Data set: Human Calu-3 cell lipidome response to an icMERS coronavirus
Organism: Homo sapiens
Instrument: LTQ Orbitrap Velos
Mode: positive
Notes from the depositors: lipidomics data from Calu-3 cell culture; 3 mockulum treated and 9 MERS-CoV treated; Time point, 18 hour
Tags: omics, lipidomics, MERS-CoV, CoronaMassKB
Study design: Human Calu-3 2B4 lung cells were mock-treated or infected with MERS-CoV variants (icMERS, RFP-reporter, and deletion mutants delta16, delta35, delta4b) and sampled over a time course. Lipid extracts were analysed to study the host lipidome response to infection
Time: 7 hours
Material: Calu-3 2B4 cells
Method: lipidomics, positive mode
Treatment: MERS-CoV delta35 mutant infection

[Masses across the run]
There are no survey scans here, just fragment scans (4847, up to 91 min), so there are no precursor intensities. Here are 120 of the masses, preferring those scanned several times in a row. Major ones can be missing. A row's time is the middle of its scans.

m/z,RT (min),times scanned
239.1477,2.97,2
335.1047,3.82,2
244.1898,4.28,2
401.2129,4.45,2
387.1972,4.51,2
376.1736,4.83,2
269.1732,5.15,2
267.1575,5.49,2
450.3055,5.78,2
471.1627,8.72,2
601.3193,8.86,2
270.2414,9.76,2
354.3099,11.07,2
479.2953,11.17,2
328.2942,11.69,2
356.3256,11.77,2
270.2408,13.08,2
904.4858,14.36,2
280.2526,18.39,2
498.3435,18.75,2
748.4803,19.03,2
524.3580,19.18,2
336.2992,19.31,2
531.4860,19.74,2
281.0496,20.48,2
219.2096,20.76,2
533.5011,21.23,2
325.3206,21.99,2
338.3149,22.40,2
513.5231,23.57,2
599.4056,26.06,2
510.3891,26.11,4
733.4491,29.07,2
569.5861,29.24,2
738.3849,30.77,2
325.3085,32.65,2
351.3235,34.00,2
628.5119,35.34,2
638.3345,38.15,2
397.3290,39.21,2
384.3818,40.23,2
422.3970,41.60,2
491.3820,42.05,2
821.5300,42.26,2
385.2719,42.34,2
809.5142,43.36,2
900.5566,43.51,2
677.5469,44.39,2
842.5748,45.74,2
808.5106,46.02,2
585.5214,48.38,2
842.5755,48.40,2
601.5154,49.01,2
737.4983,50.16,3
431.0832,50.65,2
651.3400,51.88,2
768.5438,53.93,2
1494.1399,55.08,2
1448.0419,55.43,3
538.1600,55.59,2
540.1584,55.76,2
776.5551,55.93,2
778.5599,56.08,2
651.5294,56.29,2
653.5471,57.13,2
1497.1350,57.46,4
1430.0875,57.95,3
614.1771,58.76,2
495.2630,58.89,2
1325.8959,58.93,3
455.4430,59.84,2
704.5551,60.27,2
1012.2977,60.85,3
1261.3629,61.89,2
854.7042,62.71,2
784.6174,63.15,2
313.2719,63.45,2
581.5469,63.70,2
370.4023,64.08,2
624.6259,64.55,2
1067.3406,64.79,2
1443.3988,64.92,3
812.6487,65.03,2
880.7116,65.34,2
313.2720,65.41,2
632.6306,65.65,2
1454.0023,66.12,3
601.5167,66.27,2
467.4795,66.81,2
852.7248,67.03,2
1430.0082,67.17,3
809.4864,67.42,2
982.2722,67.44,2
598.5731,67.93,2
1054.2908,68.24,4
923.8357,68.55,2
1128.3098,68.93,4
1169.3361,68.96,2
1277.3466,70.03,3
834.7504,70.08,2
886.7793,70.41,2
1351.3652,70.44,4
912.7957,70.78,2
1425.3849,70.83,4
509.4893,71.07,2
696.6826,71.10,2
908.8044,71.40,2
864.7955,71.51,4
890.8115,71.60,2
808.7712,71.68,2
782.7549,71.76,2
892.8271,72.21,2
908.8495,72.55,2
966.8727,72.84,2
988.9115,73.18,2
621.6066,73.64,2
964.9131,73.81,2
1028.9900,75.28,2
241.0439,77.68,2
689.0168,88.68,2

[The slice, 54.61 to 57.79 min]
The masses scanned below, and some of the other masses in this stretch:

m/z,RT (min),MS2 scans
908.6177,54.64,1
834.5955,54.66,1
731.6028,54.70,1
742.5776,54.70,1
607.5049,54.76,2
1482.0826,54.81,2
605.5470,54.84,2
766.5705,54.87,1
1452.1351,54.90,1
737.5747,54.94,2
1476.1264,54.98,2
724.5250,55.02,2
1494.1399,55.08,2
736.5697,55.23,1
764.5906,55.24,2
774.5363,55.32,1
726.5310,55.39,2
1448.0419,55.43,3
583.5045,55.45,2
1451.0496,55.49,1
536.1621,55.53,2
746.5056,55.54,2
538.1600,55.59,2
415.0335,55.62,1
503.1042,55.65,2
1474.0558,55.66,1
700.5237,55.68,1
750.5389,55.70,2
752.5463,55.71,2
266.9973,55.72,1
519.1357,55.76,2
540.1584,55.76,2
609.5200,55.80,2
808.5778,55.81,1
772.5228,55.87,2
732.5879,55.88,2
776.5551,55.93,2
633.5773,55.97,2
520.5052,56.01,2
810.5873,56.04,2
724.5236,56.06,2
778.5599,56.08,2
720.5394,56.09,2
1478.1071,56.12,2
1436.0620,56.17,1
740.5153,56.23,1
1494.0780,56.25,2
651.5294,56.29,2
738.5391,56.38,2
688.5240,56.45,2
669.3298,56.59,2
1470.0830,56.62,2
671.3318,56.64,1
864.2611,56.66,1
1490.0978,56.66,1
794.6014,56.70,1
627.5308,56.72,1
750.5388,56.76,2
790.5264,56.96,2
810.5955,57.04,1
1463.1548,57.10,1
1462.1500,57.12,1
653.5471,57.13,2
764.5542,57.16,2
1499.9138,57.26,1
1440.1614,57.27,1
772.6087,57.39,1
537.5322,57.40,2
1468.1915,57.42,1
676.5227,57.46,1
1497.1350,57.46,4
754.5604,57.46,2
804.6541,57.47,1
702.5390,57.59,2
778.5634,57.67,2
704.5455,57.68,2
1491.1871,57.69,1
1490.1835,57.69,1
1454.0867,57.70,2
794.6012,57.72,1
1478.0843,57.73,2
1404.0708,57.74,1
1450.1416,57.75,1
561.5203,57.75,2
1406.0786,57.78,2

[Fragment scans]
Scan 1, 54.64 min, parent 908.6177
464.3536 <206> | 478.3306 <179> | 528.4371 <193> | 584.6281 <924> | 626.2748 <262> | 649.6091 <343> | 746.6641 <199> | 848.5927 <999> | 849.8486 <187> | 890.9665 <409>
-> Tentative composition C47H91NO13P+. This scan alone may not settle the call.

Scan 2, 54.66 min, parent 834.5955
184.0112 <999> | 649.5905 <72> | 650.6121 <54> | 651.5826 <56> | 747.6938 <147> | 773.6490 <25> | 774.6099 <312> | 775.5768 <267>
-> Tentative composition C48H85NO8P+. This scan alone may not settle the call. Much of the strong signal is not assigned to this ion.

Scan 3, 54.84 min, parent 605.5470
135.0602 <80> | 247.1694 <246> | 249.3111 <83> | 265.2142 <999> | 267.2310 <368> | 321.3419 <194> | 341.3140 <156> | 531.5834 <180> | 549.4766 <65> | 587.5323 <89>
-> Tentative composition C39H73O4+.

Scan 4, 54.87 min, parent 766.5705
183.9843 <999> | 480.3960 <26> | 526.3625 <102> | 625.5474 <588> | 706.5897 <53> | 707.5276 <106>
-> Tentative composition C44H81NO7P+. This scan alone may not settle the call. Much of the strong signal is not assigned to this ion.

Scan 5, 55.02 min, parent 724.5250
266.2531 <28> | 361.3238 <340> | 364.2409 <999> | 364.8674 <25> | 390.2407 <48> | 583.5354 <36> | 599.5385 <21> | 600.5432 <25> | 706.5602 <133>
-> Tentative composition C41H75NO7P+. This scan alone may not settle the call.

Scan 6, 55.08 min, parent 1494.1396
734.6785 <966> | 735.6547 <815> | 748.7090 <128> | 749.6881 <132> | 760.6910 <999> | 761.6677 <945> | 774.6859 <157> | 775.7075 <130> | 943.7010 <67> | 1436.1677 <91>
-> Tentative composition C80H164N2NaO16P2+. This ion alone may not settle the call. Much of the strong signal is not assigned to this ion.

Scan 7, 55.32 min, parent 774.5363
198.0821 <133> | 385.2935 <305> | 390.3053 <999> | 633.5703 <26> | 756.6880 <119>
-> Tentative composition C45H77NO7P+. This scan alone may not settle the call.

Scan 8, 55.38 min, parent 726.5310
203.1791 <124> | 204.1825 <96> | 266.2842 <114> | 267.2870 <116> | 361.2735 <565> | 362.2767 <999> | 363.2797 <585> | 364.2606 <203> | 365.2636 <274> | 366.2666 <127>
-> Tentative composition C41H75NO7P+. The selected precursor is its M+2 isotope peak.

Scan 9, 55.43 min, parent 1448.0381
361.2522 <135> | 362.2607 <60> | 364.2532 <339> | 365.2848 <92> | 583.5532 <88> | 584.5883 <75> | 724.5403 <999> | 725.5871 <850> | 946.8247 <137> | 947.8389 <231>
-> Ion formula C82H149N2O14P2+; adduct and structure open. This ion alone may not settle the call. Much of the strong signal is not assigned to this ion.

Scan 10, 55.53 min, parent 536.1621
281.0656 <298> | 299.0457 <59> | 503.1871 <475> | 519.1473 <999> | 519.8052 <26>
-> Likely siloxane background ion. This scan alone may not settle the call.

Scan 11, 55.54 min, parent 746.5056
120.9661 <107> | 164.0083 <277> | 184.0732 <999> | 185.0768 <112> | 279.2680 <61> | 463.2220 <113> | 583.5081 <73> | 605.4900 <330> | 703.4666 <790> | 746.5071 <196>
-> Tentative composition C41H74NNaO7P+. This scan alone may not settle the call.
Fragment ions: 746.5071 C41H74NNaO7P+ (precursor) | 703.4666 C39H69NaO7P+ loss of C2H5N | 583.5081 C39H67O3+ loss of C2H7NNaO4P | 463.2220 C23H37NaO6P+ | 279.2680 C19H35O+ | 164.0083 C2H8NNaO4P+

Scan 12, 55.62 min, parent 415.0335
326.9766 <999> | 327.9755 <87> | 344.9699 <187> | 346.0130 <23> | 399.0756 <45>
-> Likely inorganic or metal-containing ion. This scan alone may not settle the call.

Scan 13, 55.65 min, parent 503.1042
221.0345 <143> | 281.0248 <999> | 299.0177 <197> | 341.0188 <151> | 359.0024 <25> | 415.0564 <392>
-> Likely siloxane background ion. This scan alone may not settle the call.

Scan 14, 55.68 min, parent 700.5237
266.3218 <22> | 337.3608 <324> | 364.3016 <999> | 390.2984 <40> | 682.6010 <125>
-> Ion formula C39H75NO7P+; adduct and structure open. This scan alone may not settle the call.

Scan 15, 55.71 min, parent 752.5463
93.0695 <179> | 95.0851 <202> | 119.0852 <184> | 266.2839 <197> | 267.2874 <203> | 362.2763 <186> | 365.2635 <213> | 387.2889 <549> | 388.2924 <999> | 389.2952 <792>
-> Small ions: 119.0852 C9H11+, 95.0851 C7H11+, 93.0695 C7H9+.

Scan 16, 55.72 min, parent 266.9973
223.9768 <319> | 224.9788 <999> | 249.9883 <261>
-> Likely inorganic or metal-containing ion. This scan alone may not settle the call.

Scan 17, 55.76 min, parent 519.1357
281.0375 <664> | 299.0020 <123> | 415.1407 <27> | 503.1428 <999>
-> Likely siloxane background ion. This scan alone may not settle the call.

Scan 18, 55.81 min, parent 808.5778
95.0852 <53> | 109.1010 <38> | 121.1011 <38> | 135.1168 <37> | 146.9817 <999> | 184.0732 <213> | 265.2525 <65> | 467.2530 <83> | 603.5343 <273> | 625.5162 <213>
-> Tentatively the lipid PC 36:2 (C44H84NO8P, [M+Na]+). This scan alone may not settle the call.
Fragment ions: 603.5343 C39H71O4+ | 467.2530 C23H41NaO6P+ | 265.2525 C18H33O+ | 146.9817 C2H5NaO4P+ | 95.0852 C7H11+

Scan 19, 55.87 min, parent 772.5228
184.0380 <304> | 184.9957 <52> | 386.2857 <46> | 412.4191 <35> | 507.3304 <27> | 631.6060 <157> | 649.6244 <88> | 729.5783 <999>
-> Tentative composition C43H76NNaO7P+. This scan alone may not settle the call. Much of the strong signal is not assigned to this ion.

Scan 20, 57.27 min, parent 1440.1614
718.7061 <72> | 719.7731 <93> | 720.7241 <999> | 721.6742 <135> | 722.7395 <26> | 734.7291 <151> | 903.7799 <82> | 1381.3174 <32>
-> Tentative composition C80H165N2O14P2+. This ion alone may not settle the call. Much of the strong signal is not assigned to this ion.

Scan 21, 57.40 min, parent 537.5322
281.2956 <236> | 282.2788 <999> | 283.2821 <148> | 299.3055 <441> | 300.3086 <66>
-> Tentatively N-[2-(hexadecanoylamino)ethyl]hexadecanamide, CCCCCCCCCCCCCCCC(=O)NCCNC(=O)CCCCCCCCCCCCCCC or a related isomer (C34H68N2O2, [M+H]+).
Fragment ions: 299.3055 C18H39N2O+ | 282.2788 C18H36NO+ | 281.2956 C18H37N2+

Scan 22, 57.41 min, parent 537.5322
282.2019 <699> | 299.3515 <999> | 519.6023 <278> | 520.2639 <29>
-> Tentative composition C34H69N2O2+. This scan alone may not settle the call. Much of the strong signal is not assigned to this ion.

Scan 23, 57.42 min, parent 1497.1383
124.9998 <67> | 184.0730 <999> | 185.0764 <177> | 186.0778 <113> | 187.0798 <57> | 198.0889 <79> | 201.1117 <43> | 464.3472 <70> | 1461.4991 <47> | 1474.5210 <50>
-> Tentative composition C82H164NO17P2+. This scan alone may not settle the call.
Fragment ions: 201.1117 C10H17O4+ | 198.0889 C6H17NO4P+ | 184.0730 C5H15NO4P+ | 124.9998 C2H6O4P+

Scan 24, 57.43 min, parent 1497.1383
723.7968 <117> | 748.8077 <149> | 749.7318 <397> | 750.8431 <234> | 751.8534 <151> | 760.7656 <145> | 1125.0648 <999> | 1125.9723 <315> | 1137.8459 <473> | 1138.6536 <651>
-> Tentative composition C82H164NO17P2+. Much of the strong signal is not assigned to this ion.

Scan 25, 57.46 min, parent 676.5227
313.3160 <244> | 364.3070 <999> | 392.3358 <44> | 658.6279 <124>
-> Ion formula C37H75NO7P+; adduct and structure open. This scan alone may not settle the call.

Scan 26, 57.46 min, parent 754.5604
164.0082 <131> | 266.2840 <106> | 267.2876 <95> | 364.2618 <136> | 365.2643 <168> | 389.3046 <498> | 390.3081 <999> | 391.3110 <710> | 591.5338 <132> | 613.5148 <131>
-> No annotation.

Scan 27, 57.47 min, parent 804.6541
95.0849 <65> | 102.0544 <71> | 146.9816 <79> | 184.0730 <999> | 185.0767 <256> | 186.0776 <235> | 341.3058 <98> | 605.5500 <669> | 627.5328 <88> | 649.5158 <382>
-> Small ions: 102.0544 C4H8NO2+, 95.0849 C7H11+.

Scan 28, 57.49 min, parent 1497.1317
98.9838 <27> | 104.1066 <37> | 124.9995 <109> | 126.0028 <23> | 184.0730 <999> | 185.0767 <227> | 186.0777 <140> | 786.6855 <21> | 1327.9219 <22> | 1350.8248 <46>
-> Tentative composition C82H164NO17P2+. This scan alone may not settle the call.
Fragment ions: 184.0730 C5H15NO4P+ | 124.9995 C2H6O4P+

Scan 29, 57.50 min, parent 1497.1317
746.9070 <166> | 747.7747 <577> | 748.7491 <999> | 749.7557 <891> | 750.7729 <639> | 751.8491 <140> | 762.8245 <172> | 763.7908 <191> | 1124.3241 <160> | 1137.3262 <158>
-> Tentative composition C82H164NO17P2+. This scan alone may not settle the call. Much of the strong signal is not assigned to this ion.

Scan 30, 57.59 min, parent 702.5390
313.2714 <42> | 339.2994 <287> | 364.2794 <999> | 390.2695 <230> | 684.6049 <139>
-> Ion formula C39H77NO7P+; adduct and structure open. This scan alone may not settle the call.

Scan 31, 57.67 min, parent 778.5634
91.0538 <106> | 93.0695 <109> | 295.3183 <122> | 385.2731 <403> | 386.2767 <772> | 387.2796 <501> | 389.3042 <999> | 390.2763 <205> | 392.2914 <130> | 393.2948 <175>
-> Small ions: 93.0695 C7H9+, 91.0538 C7H7+.

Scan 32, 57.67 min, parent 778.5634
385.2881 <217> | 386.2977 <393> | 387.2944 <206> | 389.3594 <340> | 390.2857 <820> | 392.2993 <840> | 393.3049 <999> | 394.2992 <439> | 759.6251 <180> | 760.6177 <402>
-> Tentative composition C45H79NO7P+. The selected precursor is its M+2 isotope peak.

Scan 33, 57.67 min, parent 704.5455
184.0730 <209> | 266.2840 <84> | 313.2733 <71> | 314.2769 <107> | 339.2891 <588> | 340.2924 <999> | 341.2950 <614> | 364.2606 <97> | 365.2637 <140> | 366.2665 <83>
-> Tentative composition C39H77NO7P+. The selected precursor is its M+2 isotope peak.

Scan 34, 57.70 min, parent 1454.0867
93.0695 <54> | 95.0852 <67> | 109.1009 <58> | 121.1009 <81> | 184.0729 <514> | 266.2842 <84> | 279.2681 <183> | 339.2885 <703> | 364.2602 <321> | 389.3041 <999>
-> Small ions: 121.1009 C9H13+, 109.1009 C8H13+, 95.0852 C7H11+, 93.0695 C7H9+.

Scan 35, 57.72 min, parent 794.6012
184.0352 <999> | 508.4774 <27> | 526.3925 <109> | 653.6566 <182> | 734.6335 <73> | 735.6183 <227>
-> Tentative composition C46H85NO7P+.

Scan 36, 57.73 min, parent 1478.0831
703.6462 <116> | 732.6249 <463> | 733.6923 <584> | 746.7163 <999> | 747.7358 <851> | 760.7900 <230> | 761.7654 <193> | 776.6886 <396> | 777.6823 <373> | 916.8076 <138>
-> Tentative composition C82H156N2NaO14P2+. This ion alone may not settle the call. Much of the strong signal is not assigned to this ion.

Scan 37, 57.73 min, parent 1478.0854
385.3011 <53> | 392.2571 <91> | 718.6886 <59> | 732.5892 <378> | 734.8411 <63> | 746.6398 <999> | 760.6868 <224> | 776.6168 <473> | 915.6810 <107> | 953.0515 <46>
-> Tentative composition C82H156N2NaO14P2+. This ion alone may not settle the call. Much of the strong signal is not assigned to this ion.

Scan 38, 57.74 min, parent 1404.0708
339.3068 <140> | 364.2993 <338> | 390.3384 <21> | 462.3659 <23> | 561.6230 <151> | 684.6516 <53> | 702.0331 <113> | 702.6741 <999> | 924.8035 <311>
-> Tentative composition C78H153N2O14P2+. This ion alone may not settle the call. Much of the strong signal is not assigned to this ion.

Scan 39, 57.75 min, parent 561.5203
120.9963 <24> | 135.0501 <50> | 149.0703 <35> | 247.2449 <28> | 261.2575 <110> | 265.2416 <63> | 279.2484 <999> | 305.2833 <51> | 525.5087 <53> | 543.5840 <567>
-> Tentative composition C37H69O3+. This scan alone may not settle the call. Much of the strong signal is not assigned to this ion.

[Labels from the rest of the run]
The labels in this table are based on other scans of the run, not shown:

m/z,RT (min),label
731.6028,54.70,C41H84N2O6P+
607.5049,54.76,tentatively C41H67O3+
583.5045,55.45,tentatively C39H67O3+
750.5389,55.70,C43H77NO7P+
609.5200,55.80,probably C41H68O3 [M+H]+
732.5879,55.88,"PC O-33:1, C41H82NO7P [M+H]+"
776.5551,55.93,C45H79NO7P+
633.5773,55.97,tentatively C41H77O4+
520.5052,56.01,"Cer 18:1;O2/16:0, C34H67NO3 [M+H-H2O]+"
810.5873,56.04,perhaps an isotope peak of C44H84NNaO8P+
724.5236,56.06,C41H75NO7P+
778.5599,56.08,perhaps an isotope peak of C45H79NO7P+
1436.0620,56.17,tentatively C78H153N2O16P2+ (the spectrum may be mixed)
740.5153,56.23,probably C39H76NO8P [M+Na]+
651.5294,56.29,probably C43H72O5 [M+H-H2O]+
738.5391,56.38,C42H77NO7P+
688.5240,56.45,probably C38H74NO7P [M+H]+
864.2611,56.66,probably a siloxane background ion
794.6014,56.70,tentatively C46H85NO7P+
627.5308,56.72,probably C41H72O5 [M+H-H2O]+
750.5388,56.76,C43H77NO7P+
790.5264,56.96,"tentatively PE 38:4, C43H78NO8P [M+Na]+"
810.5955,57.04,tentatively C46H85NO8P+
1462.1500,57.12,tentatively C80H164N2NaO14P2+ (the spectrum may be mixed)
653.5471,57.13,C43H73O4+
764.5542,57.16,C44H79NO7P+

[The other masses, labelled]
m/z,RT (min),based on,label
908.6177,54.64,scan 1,tentatively C47H91NO13P+
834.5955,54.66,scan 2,tentatively C48H85NO8P+ (the spectrum may be mixed)
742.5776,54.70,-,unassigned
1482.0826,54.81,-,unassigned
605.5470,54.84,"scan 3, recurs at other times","tentatively C39H73O4+ (perhaps background, or a peak's tail)"
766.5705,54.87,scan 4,tentatively C44H81NO7P+ (the spectrum may be mixed)
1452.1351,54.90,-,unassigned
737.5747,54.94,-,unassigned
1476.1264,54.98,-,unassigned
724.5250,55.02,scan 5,tentatively C41H75NO7P+
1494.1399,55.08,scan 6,tentatively C80H164N2NaO16P2+ (the spectrum may be mixed)
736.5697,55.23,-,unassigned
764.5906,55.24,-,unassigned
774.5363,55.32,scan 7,tentatively C45H77NO7P+
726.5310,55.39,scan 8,perhaps an isotope peak of C41H75NO7P+
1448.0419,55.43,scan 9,probably C82H149N2O14P2+ (the spectrum may be mixed)
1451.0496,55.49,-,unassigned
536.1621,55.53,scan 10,probably a siloxane background ion
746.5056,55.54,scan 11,tentatively C41H74NNaO7P+
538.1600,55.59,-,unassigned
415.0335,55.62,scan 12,probably an inorganic or metal-containing ion
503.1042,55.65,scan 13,probably a siloxane background ion
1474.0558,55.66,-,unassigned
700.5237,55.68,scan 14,probably C39H75NO7P+
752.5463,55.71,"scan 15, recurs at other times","unassigned (perhaps background, or a peak's tail)"
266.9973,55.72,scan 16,probably an inorganic or metal-containing ion
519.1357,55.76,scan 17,probably a siloxane background ion
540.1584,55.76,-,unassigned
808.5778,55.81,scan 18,"tentatively PC 36:2, C44H84NO8P [M+Na]+"
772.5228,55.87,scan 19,tentatively C43H76NNaO7P+ (the spectrum may be mixed)
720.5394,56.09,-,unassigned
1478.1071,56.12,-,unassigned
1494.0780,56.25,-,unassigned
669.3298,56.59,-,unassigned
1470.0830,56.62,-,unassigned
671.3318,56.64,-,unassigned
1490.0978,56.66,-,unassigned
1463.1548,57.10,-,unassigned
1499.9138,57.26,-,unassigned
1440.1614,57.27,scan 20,tentatively C80H165N2O14P2+ (the spectrum may be mixed)
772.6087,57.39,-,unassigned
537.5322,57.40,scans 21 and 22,"tentatively N-[2-(hexadecanoylamino)ethyl]hexadecanamide or an isomer, C34H68N2O2 [M+H]+, usually a lab contaminant"
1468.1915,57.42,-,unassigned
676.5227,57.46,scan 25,probably C37H75NO7P+
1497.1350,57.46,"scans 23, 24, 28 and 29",tentatively C82H164NO17P2+
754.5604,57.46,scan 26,unassigned
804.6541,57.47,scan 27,unassigned
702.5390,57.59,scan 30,probably C39H77NO7P+
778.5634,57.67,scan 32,perhaps an isotope peak of C45H79NO7P+
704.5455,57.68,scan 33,perhaps an isotope peak of C39H77NO7P+
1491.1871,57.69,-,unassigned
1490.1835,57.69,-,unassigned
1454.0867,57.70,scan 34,unassigned
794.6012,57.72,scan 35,tentatively C46H85NO7P+
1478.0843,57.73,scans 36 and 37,tentatively C82H156N2NaO14P2+ (the spectrum may be mixed)
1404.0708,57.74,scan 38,tentatively C78H153N2O14P2+ (the spectrum may be mixed)
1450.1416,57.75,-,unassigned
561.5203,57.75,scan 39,tentatively C37H69O3+ (the spectrum may be mixed)
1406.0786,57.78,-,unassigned